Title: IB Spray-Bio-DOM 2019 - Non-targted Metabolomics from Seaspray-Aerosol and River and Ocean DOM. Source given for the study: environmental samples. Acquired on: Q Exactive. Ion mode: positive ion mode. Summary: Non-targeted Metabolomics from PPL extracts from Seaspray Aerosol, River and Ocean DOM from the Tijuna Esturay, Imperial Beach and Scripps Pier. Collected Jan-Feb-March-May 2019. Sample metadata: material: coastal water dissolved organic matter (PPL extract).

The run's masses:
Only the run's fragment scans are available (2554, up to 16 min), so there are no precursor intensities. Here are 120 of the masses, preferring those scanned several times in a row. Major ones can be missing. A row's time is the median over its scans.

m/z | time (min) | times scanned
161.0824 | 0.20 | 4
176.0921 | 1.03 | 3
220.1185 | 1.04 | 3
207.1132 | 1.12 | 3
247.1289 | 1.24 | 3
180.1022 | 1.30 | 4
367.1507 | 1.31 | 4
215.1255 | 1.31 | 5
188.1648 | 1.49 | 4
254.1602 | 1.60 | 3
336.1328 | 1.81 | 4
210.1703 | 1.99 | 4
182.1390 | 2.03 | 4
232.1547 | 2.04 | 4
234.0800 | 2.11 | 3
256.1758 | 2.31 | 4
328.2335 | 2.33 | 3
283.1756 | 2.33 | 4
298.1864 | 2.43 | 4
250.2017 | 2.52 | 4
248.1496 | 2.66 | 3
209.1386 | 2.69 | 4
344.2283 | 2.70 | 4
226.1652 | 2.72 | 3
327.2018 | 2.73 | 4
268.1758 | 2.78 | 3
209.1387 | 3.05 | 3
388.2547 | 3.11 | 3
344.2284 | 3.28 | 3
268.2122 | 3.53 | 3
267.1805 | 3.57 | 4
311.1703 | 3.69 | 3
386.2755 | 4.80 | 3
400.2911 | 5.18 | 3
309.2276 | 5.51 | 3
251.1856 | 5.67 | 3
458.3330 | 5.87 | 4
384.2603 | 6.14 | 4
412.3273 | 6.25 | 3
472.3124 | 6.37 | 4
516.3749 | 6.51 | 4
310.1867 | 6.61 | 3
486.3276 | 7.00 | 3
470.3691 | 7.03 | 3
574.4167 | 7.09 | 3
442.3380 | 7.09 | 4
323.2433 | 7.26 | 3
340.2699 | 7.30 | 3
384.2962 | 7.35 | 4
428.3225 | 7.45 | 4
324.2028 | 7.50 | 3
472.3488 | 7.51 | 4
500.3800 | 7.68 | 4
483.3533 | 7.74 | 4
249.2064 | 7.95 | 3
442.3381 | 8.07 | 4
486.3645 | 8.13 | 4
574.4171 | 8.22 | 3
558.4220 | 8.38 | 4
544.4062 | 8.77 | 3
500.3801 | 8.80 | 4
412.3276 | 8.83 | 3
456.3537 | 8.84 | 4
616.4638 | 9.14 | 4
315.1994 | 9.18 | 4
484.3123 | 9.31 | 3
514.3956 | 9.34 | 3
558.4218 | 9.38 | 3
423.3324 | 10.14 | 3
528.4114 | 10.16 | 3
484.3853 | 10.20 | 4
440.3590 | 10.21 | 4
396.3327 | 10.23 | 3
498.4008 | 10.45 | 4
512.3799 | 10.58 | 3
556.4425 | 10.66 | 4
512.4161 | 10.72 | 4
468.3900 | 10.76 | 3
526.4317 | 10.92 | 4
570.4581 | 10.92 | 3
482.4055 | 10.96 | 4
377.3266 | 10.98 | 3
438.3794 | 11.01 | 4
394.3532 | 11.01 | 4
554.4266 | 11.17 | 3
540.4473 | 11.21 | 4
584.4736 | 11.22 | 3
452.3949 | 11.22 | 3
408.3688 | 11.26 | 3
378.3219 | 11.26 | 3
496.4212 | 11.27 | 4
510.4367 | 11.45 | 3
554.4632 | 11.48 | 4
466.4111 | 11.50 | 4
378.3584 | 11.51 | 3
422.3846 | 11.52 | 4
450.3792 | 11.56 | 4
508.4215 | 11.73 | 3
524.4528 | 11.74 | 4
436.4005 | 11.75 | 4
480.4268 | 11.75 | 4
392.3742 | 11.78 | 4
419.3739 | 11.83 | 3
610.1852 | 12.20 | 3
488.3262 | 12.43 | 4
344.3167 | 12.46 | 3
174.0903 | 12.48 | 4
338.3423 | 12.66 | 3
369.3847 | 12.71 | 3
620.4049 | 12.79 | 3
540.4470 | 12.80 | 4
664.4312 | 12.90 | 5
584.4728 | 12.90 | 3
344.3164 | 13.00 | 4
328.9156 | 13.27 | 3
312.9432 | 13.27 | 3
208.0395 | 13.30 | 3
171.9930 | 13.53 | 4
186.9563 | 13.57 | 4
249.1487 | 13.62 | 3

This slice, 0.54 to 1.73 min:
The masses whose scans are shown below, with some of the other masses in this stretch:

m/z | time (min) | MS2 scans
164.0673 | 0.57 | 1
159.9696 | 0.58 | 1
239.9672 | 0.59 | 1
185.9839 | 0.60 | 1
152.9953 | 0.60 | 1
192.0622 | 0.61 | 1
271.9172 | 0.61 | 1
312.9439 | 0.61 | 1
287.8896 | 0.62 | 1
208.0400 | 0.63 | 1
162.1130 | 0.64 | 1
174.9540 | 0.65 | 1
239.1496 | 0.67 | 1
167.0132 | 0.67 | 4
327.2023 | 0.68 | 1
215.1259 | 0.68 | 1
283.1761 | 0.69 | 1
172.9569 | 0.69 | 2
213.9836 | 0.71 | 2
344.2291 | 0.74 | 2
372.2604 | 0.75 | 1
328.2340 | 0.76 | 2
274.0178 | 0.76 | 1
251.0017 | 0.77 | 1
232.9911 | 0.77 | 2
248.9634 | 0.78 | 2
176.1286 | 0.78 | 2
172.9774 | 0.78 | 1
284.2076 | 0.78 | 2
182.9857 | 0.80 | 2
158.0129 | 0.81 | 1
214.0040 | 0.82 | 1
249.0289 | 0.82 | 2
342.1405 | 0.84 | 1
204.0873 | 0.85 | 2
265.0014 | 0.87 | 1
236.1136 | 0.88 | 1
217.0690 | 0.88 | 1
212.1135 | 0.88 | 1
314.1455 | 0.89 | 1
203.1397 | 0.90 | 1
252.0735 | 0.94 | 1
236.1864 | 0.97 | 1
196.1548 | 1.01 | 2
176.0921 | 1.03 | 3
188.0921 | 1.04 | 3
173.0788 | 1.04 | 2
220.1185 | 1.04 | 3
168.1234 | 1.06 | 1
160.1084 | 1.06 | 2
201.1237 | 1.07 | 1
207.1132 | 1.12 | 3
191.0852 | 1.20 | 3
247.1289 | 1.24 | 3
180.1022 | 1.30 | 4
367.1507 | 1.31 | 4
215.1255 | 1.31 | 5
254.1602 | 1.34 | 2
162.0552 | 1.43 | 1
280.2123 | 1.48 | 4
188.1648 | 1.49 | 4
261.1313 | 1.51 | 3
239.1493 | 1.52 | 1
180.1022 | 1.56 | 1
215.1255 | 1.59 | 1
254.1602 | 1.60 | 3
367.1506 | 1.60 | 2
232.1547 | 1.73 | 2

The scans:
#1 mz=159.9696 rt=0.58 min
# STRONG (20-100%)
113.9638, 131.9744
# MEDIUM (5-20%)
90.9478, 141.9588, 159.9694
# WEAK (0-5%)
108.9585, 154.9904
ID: Reads as inorganic or metal-containing ion. (p = 0.80)

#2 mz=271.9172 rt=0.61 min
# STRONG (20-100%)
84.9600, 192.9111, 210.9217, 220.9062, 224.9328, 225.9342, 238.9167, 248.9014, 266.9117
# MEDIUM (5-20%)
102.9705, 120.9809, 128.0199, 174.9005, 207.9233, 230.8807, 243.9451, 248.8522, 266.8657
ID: Reads as inorganic or metal-containing ion. (p = 0.80)

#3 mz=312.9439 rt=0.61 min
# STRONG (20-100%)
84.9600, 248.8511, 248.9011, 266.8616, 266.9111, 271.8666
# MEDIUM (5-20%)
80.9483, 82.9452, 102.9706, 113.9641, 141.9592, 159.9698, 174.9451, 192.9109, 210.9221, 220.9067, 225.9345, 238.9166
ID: Reads as inorganic or metal-containing ion. (p = 0.80)

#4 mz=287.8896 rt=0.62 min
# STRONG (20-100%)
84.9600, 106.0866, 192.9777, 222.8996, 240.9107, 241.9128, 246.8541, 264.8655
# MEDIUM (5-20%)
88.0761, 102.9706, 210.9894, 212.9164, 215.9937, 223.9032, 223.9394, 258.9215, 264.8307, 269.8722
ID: Reads as inorganic or metal-containing ion. (p = 0.65)

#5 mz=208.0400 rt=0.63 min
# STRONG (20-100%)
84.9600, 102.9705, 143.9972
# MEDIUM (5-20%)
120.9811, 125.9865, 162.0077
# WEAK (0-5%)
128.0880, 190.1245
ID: Likely calcium adduct ion: CaC7H10N3O2+. (p = 0.80)

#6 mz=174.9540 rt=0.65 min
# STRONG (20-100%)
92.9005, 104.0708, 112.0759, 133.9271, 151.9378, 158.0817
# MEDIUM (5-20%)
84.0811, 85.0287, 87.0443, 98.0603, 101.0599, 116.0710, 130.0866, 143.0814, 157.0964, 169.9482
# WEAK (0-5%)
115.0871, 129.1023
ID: Reads as inorganic or metal-containing ion. This scan alone may not settle the call. (p = 0.78)

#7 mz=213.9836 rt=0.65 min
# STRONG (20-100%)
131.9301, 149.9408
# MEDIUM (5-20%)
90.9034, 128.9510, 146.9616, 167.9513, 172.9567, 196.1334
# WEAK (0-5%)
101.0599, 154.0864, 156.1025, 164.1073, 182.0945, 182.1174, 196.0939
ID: Reads as inorganic or metal-containing ion. (p = 0.80)

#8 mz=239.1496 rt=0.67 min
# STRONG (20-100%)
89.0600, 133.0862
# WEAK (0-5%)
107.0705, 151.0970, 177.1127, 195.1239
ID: [M+H]+ of C10H22O6; best candidate, uncertain: pentaethylene glycol, OCCOCCOCCOCCOCCO. (p = 0.69). Class: Organooxygen compounds.
Chance of each structure for C10H22O6 [M+H]+:
- pentaethylene glycol, OCCOCCOCCOCCOCCO (0.69)
- other (0.31)
Peak formulas, by exact mass:
- 89.0600 C4H9O2+

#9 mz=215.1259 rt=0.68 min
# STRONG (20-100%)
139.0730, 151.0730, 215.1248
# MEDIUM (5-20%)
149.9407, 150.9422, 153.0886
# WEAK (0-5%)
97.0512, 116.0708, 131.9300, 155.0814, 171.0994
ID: Likely formula C7H14N6O2 ([M+H]+, ion C7H15N6O2+). This scan alone may not settle the call. (p = 0.93)

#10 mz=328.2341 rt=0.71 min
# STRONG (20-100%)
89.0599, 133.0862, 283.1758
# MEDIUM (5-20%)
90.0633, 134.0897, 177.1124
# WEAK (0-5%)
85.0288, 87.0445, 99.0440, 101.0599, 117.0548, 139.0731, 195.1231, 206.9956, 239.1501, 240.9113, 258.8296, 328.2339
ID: [M+NH4]+ of C14H30O7; best candidate, uncertain: CCOCCOCCOCCOCCOCCOCCO. (p = 0.60). Class: Organooxygen compounds.
Chance of each structure for C14H30O7 [M+NH4]+:
- CCOCCOCCOCCOCCOCCOCCO (0.60)
- other (0.40)
Peak formulas, by exact mass:
- 89.0599 C4H9O2+
- 117.0548 C5H9O3+
- 177.1124 C8H17O4+
- 195.1231 C8H19O5+
- 239.1501 C10H23O6+ (C4H11NO lost)
- 283.1758 C12H27O7+ (C2H7N lost)
- 328.2339 precursor

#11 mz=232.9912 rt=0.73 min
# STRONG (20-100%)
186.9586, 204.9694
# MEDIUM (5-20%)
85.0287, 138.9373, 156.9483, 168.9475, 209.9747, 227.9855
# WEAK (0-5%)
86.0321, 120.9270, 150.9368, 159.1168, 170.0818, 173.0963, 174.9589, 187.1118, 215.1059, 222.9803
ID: Reads as inorganic or metal-containing ion. (p = 0.80)

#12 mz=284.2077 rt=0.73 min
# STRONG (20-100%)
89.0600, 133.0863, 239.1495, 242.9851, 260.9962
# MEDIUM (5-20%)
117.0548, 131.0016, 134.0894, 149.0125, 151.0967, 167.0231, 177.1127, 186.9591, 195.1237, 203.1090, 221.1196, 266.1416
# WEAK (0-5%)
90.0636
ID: Likely formula C12H26O6 ([M+NH4]+, ion C12H30NO6+). This scan alone may not settle the call. (p = 0.82).
Chance of each structure for C12H26O6 [M+NH4]+:
- 3,6,9,12,15-Pentaoxaheptadecan-1-ol, CCOCCOCCOCCOCCOCCO (0.33)
- other (0.67)
Peak formulas, by exact mass:
- 89.0600 C4H9O2+
- 117.0548 C5H9O3+
- 151.0967 C6H15O4+
- 195.1237 C8H19O5+ (C4H11NO lost)
- 239.1495 C10H23O6+ (C2H7N lost)

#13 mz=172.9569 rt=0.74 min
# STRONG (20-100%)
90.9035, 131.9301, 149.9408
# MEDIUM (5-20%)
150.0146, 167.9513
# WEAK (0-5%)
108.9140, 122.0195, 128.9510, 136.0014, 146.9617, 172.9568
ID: Reads as inorganic or metal-containing ion. (p = 0.80)

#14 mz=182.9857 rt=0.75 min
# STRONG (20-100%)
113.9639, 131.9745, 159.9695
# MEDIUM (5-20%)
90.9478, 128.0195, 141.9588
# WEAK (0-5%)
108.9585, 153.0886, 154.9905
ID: Likely iron adduct ion: FeC5H7N2O2+. This scan alone may not settle the call. (p = 0.92)

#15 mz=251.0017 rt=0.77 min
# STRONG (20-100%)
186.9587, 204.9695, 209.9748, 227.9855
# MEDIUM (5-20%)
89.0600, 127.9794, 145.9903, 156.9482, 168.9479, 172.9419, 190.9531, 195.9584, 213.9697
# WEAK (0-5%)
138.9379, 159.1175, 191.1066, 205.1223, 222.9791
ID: Reads as inorganic or metal-containing ion. (p = 0.80)

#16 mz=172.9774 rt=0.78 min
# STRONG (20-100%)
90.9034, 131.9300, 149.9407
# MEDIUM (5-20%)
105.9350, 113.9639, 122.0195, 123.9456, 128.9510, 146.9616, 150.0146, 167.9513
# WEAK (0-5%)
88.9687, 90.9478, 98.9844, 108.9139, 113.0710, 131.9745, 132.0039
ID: Reads as inorganic or metal-containing ion. (p = 0.80)

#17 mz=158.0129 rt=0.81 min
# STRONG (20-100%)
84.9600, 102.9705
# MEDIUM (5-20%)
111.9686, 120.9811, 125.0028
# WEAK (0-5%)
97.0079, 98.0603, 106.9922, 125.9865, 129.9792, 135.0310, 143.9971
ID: Reads as inorganic or metal-containing ion. (p = 0.80)

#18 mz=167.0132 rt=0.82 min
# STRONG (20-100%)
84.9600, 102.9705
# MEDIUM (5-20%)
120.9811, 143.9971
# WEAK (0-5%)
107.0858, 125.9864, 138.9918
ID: Reads as inorganic or metal-containing ion. (p = 0.80)

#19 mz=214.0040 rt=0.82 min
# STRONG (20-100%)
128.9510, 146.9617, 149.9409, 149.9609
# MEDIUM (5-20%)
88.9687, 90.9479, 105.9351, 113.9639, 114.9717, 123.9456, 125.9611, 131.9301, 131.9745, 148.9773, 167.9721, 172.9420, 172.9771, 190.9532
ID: Reads as inorganic or metal-containing ion. (p = 0.80)

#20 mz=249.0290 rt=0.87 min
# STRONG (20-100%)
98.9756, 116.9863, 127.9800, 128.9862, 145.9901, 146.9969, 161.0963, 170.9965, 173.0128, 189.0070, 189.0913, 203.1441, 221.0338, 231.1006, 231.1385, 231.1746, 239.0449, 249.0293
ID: Likely iron adduct ion: FeC5H13N4O4+. This scan alone may not settle the call. (p = 0.82)

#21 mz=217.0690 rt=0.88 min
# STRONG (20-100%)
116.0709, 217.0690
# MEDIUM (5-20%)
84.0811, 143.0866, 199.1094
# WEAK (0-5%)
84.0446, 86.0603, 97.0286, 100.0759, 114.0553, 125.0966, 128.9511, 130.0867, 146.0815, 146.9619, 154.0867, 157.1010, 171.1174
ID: Best ion formula, uncertain: C7H14NaO6+. This scan alone may not settle the call.

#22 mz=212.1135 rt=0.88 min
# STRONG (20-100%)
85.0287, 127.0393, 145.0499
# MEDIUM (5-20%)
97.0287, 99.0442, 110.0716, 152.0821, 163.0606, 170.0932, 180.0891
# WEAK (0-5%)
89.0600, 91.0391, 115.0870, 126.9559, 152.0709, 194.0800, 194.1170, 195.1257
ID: Tentatively Methyl beta-galactoside, COC1OC(CO)C(O)C(O)C1O or a related isomer (C7H14O6, [M+NH4]+). (p = 0.56).
Chance of each structure for C7H14O6 [M+NH4]+:
- Methyl beta-galactoside, COC1OC(CO)C(O)C(O)C1O (0.13)
- other (0.87)
Peak formulas, by exact mass:
- 85.0287 C4H5O2+
- 89.0600 C4H9O2+
- 97.0287 C5H5O2+
- 99.0442 C5H7O2+
- 127.0393 C6H7O3+
- 145.0499 C6H9O4+
- 163.0606 C6H11O5+

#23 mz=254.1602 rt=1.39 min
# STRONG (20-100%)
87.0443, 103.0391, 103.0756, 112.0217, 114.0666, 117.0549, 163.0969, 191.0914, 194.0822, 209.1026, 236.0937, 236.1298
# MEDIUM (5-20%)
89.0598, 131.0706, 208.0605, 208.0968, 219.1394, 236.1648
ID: Likely formula C10H20O6 ([M+NH4]+, ion C10H24NO6+). (p = 0.94).
Peak formulas, by exact mass:
- 87.0443 C4H7O2+
- 89.0598 C4H9O2+
- 103.0391 C4H7O3+
- 103.0756 C5H11O2+
- 117.0549 C5H9O3+
- 131.0706 C6H11O3+
- 163.0969 C7H15O4+ (C3H9NO2 lost)
- 191.0914 C8H15O5+
- 209.1026 C8H17O6+ (C2H7N lost)

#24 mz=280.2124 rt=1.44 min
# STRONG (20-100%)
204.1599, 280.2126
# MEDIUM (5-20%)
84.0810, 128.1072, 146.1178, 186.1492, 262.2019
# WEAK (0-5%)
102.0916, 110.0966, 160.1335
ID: Likely formula C13H29NO5 ([M+H]+, ion C13H30NO5+). (p = 0.92).
Peak formulas, by exact mass:
- 84.0810 C5H10N+
- 102.0916 C5H12NO+
- 110.0966 C7H12N+
- 128.1072 C7H14NO+
- 146.1178 C7H16NO2+
- 186.1492 C10H20NO2+
- 204.1599 C10H22NO3+ (C3H8O2 lost)
- 262.2019 C13H28NO4+ (H2O lost)
- 280.2126 precursor

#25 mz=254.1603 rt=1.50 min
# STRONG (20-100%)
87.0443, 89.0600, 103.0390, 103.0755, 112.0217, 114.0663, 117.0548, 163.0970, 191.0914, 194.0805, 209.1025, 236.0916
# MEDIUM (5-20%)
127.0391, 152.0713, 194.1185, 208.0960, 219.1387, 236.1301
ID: Likely formula C10H20O6 ([M+NH4]+, ion C10H24NO6+). (p = 0.94).
Peak formulas, by exact mass:
- 87.0443 C4H7O2+
- 89.0600 C4H9O2+
- 103.0390 C4H7O3+
- 103.0755 C5H11O2+
- 117.0548 C5H9O3+
- 127.0391 C6H7O3+
- 152.0713 C8H10NO2+
- 163.0970 C7H15O4+ (C3H9NO2 lost)
- 191.0914 C8H15O5+
- 209.1025 C8H17O6+ (C2H7N lost)

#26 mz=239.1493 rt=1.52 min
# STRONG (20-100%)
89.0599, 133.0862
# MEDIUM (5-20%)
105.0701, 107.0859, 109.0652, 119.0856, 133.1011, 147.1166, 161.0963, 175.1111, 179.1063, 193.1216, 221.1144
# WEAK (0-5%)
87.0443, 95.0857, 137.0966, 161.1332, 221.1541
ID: Likely formula C10H22O6 ([M+H]+, ion C10H23O6+). (p = 0.93).
Chance of each structure for C10H22O6 [M+H]+:
- pentaethylene glycol, OCCOCCOCCOCCOCCO (0.34)
- other (0.66)
Peak formulas, by exact mass:
- 87.0443 C4H7O2+
- 89.0599 C4H9O2+
- 95.0857 C7H11+
- 105.0701 C8H9+
- 107.0859 C8H11+
- 109.0652 C7H9O+
- 119.0856 C9H11+

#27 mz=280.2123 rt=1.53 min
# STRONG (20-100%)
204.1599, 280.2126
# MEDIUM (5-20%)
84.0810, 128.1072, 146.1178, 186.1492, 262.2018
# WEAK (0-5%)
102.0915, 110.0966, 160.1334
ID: Likely formula C13H29NO5 ([M+H]+, ion C13H30NO5+). (p = 0.92).
Peak formulas, by exact mass:
- 84.0810 C5H10N+
- 110.0966 C7H12N+
- 128.1072 C7H14NO+
- 146.1178 C7H16NO2+
- 160.1334 C8H18NO2+
- 186.1492 C10H20NO2+
- 204.1599 C10H22NO3+ (C3H8O2 lost)
- 262.2018 C13H28NO4+ (H2O lost)
- 280.2126 precursor

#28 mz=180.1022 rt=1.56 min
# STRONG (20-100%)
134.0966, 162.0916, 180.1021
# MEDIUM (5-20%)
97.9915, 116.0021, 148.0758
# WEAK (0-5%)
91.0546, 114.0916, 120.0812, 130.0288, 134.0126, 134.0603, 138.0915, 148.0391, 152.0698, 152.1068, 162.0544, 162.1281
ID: Likely formula C10H13NO2 ([M+H]+, ion C10H14NO2+). (p = 0.92).
Chance of each structure for C10H13NO2 [M+H]+:
- fusaric acid, CCCCc1ccc(C(=O)O)nc1 (0.20)
- 3-(5-ethyl-2-pyridinyl)propanoic acid, CCc1ccc(CCC(=O)O)nc1 (0.04)
- other (0.76)
Peak formulas, by exact mass:
- 91.0546 C7H7+ (C3H7NO2 lost)
- 114.0916 C6H12NO+ (C4H2O lost)
- 120.0812 C8H10N+ (C2H4O2 lost)
- 134.0603 C8H8NO+ (C2H6O lost)
- 134.0966 C9H12N+ (CH2O2 lost)
- 138.0915 C8H12NO+ (C2H2O lost)
- 148.0758 C9H10NO+ (CH4O lost)
- 152.1068 C9H14NO+ (CO lost)
- 162.0916 C10H12NO+ (H2O lost)
- 180.1021 precursor

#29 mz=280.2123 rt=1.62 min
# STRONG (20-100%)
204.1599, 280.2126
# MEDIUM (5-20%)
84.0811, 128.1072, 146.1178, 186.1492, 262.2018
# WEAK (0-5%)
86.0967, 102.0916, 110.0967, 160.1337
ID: Likely formula C13H29NO5 ([M+H]+, ion C13H30NO5+). (p = 0.92).
Peak formulas, by exact mass:
- 84.0811 C5H10N+
- 102.0916 C5H12NO+
- 110.0967 C7H12N+
- 128.1072 C7H14NO+
- 146.1178 C7H16NO2+
- 186.1492 C10H20NO2+
- 204.1599 C10H22NO3+ (C3H8O2 lost)
- 262.2018 C13H28NO4+ (H2O lost)
- 280.2126 precursor

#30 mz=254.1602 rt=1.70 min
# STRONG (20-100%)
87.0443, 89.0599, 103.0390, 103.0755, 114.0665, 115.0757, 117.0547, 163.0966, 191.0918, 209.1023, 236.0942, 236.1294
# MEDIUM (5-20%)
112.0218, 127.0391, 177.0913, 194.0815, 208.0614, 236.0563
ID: Likely formula C10H20O6 ([M+NH4]+, ion C10H24NO6+). (p = 0.94).
Peak formulas, by exact mass:
- 87.0443 C4H7O2+
- 89.0599 C4H9O2+
- 103.0390 C4H7O3+
- 103.0755 C5H11O2+
- 115.0757 C6H11O2+
- 117.0547 C5H9O3+
- 127.0391 C6H7O3+
- 163.0966 C7H15O4+ (C3H9NO2 lost)
- 191.0918 C8H15O5+
- 209.1023 C8H17O6+ (C2H7N lost)

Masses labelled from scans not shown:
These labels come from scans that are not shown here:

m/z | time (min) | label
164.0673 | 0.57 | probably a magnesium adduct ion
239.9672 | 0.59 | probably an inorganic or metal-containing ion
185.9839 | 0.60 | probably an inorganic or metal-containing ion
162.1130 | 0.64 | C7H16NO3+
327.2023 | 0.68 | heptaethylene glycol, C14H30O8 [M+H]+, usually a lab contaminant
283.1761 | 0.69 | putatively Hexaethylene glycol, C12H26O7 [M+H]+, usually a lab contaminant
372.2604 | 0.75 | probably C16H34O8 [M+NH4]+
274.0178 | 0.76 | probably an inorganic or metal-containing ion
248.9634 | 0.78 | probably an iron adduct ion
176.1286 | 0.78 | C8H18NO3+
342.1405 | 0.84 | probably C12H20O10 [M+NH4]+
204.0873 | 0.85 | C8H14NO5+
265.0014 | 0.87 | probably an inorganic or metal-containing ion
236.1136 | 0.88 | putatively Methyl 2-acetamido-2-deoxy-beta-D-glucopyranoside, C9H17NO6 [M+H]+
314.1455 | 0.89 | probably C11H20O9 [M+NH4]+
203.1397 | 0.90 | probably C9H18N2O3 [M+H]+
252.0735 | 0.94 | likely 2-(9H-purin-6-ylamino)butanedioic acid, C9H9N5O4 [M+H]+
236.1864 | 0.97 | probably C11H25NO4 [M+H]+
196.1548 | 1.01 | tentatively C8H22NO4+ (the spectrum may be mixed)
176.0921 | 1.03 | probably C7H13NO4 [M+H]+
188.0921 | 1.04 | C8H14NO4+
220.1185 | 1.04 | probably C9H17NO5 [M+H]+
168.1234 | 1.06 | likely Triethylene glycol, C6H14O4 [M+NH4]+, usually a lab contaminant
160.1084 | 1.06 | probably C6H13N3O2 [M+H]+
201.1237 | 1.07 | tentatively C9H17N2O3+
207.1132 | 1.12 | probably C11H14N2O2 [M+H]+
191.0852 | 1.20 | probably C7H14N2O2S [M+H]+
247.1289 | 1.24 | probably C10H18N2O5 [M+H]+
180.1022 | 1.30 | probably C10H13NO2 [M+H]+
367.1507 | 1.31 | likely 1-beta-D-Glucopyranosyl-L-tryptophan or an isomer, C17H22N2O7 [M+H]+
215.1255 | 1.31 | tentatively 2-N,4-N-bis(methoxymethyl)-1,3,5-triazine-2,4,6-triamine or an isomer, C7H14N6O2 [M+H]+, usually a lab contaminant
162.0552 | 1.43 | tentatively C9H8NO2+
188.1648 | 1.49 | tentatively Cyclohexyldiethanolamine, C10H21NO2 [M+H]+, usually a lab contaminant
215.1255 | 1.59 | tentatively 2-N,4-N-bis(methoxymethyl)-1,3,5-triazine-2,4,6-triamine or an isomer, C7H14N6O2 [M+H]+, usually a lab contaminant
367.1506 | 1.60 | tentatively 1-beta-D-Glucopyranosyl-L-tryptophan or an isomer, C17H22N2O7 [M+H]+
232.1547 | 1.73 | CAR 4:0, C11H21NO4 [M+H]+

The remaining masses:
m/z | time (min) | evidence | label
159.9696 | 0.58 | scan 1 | probably an inorganic or metal-containing ion
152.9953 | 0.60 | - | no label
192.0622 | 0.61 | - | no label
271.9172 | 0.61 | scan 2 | probably an inorganic or metal-containing ion
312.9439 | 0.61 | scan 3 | probably an inorganic or metal-containing ion
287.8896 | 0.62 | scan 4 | probably an inorganic or metal-containing ion
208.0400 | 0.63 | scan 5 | probably a calcium adduct ion
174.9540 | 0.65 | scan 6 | probably an inorganic or metal-containing ion
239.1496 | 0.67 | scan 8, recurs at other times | tentatively pentaethylene glycol, C10H22O6 [M+H]+, usually a lab contaminant (perhaps background, or a peak's tail)
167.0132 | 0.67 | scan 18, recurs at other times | probably an inorganic or metal-containing ion (perhaps background, or a peak's tail)
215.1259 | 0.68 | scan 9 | probably C7H14N6O2 [M+H]+
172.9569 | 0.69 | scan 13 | probably an inorganic or metal-containing ion
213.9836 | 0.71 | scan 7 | probably an inorganic or metal-containing ion
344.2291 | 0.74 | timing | probably [M+NH4]+ of the molecule that gives 327.2023 (heptaethylene glycol), usually a lab contaminant
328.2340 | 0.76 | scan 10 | tentatively CCOCCOCCOCCOCCOCCOCCO, C14H30O7 [M+NH4]+, usually a lab contaminant
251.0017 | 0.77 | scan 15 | probably an inorganic or metal-containing ion
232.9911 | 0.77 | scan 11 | probably an inorganic or metal-containing ion
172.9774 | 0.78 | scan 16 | probably an inorganic or metal-containing ion
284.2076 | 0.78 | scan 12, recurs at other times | probably C12H26O6 [M+NH4]+ (perhaps background, or a peak's tail)
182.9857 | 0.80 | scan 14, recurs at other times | probably an iron adduct ion (perhaps background, or a peak's tail)
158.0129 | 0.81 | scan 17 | probably an inorganic or metal-containing ion
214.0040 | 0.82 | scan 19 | probably an inorganic or metal-containing ion
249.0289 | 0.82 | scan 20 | probably an iron adduct ion
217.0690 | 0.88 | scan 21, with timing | probably [M+Na]+ of the molecule that gives 212.1135 (tentatively Methyl beta-galactoside or an isomer)
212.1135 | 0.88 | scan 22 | tentatively Methyl beta-galactoside or an isomer, C7H14O6 [M+NH4]+
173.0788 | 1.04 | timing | probably [M+Na]+ of the molecule that gives 168.1234 (likely Triethylene glycol), usually a lab contaminant
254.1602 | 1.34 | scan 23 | probably C10H20O6 [M+NH4]+
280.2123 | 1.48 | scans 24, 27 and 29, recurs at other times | probably C13H29NO5 [M+H]+ (perhaps background, or a peak's tail)
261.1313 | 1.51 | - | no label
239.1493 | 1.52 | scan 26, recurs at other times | probably C10H22O6 [M+H]+ (perhaps background, or a peak's tail)
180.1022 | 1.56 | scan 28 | probably C10H13NO2 [M+H]+
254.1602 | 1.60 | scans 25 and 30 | probably C10H20O6 [M+NH4]+

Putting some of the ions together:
- At 0.68 min, 2 masses probably come from one molecule, heptaethylene glycol (C14H30O8), usually a lab contaminant: 327.2023 [M+H]+ and 344.2291 [M+NH4]+.
- At 0.88 min, 2 masses probably come from one molecule, tentatively Methyl beta-galactoside or an isomer (C7H14O6): 212.1135 [M+NH4]+ and 217.0690 [M+Na]+.
- At 1.06 min, 2 masses probably come from one molecule, likely Triethylene glycol (C6H14O4), usually a lab contaminant: 168.1234 [M+NH4]+ and 173.0788 [M+Na]+.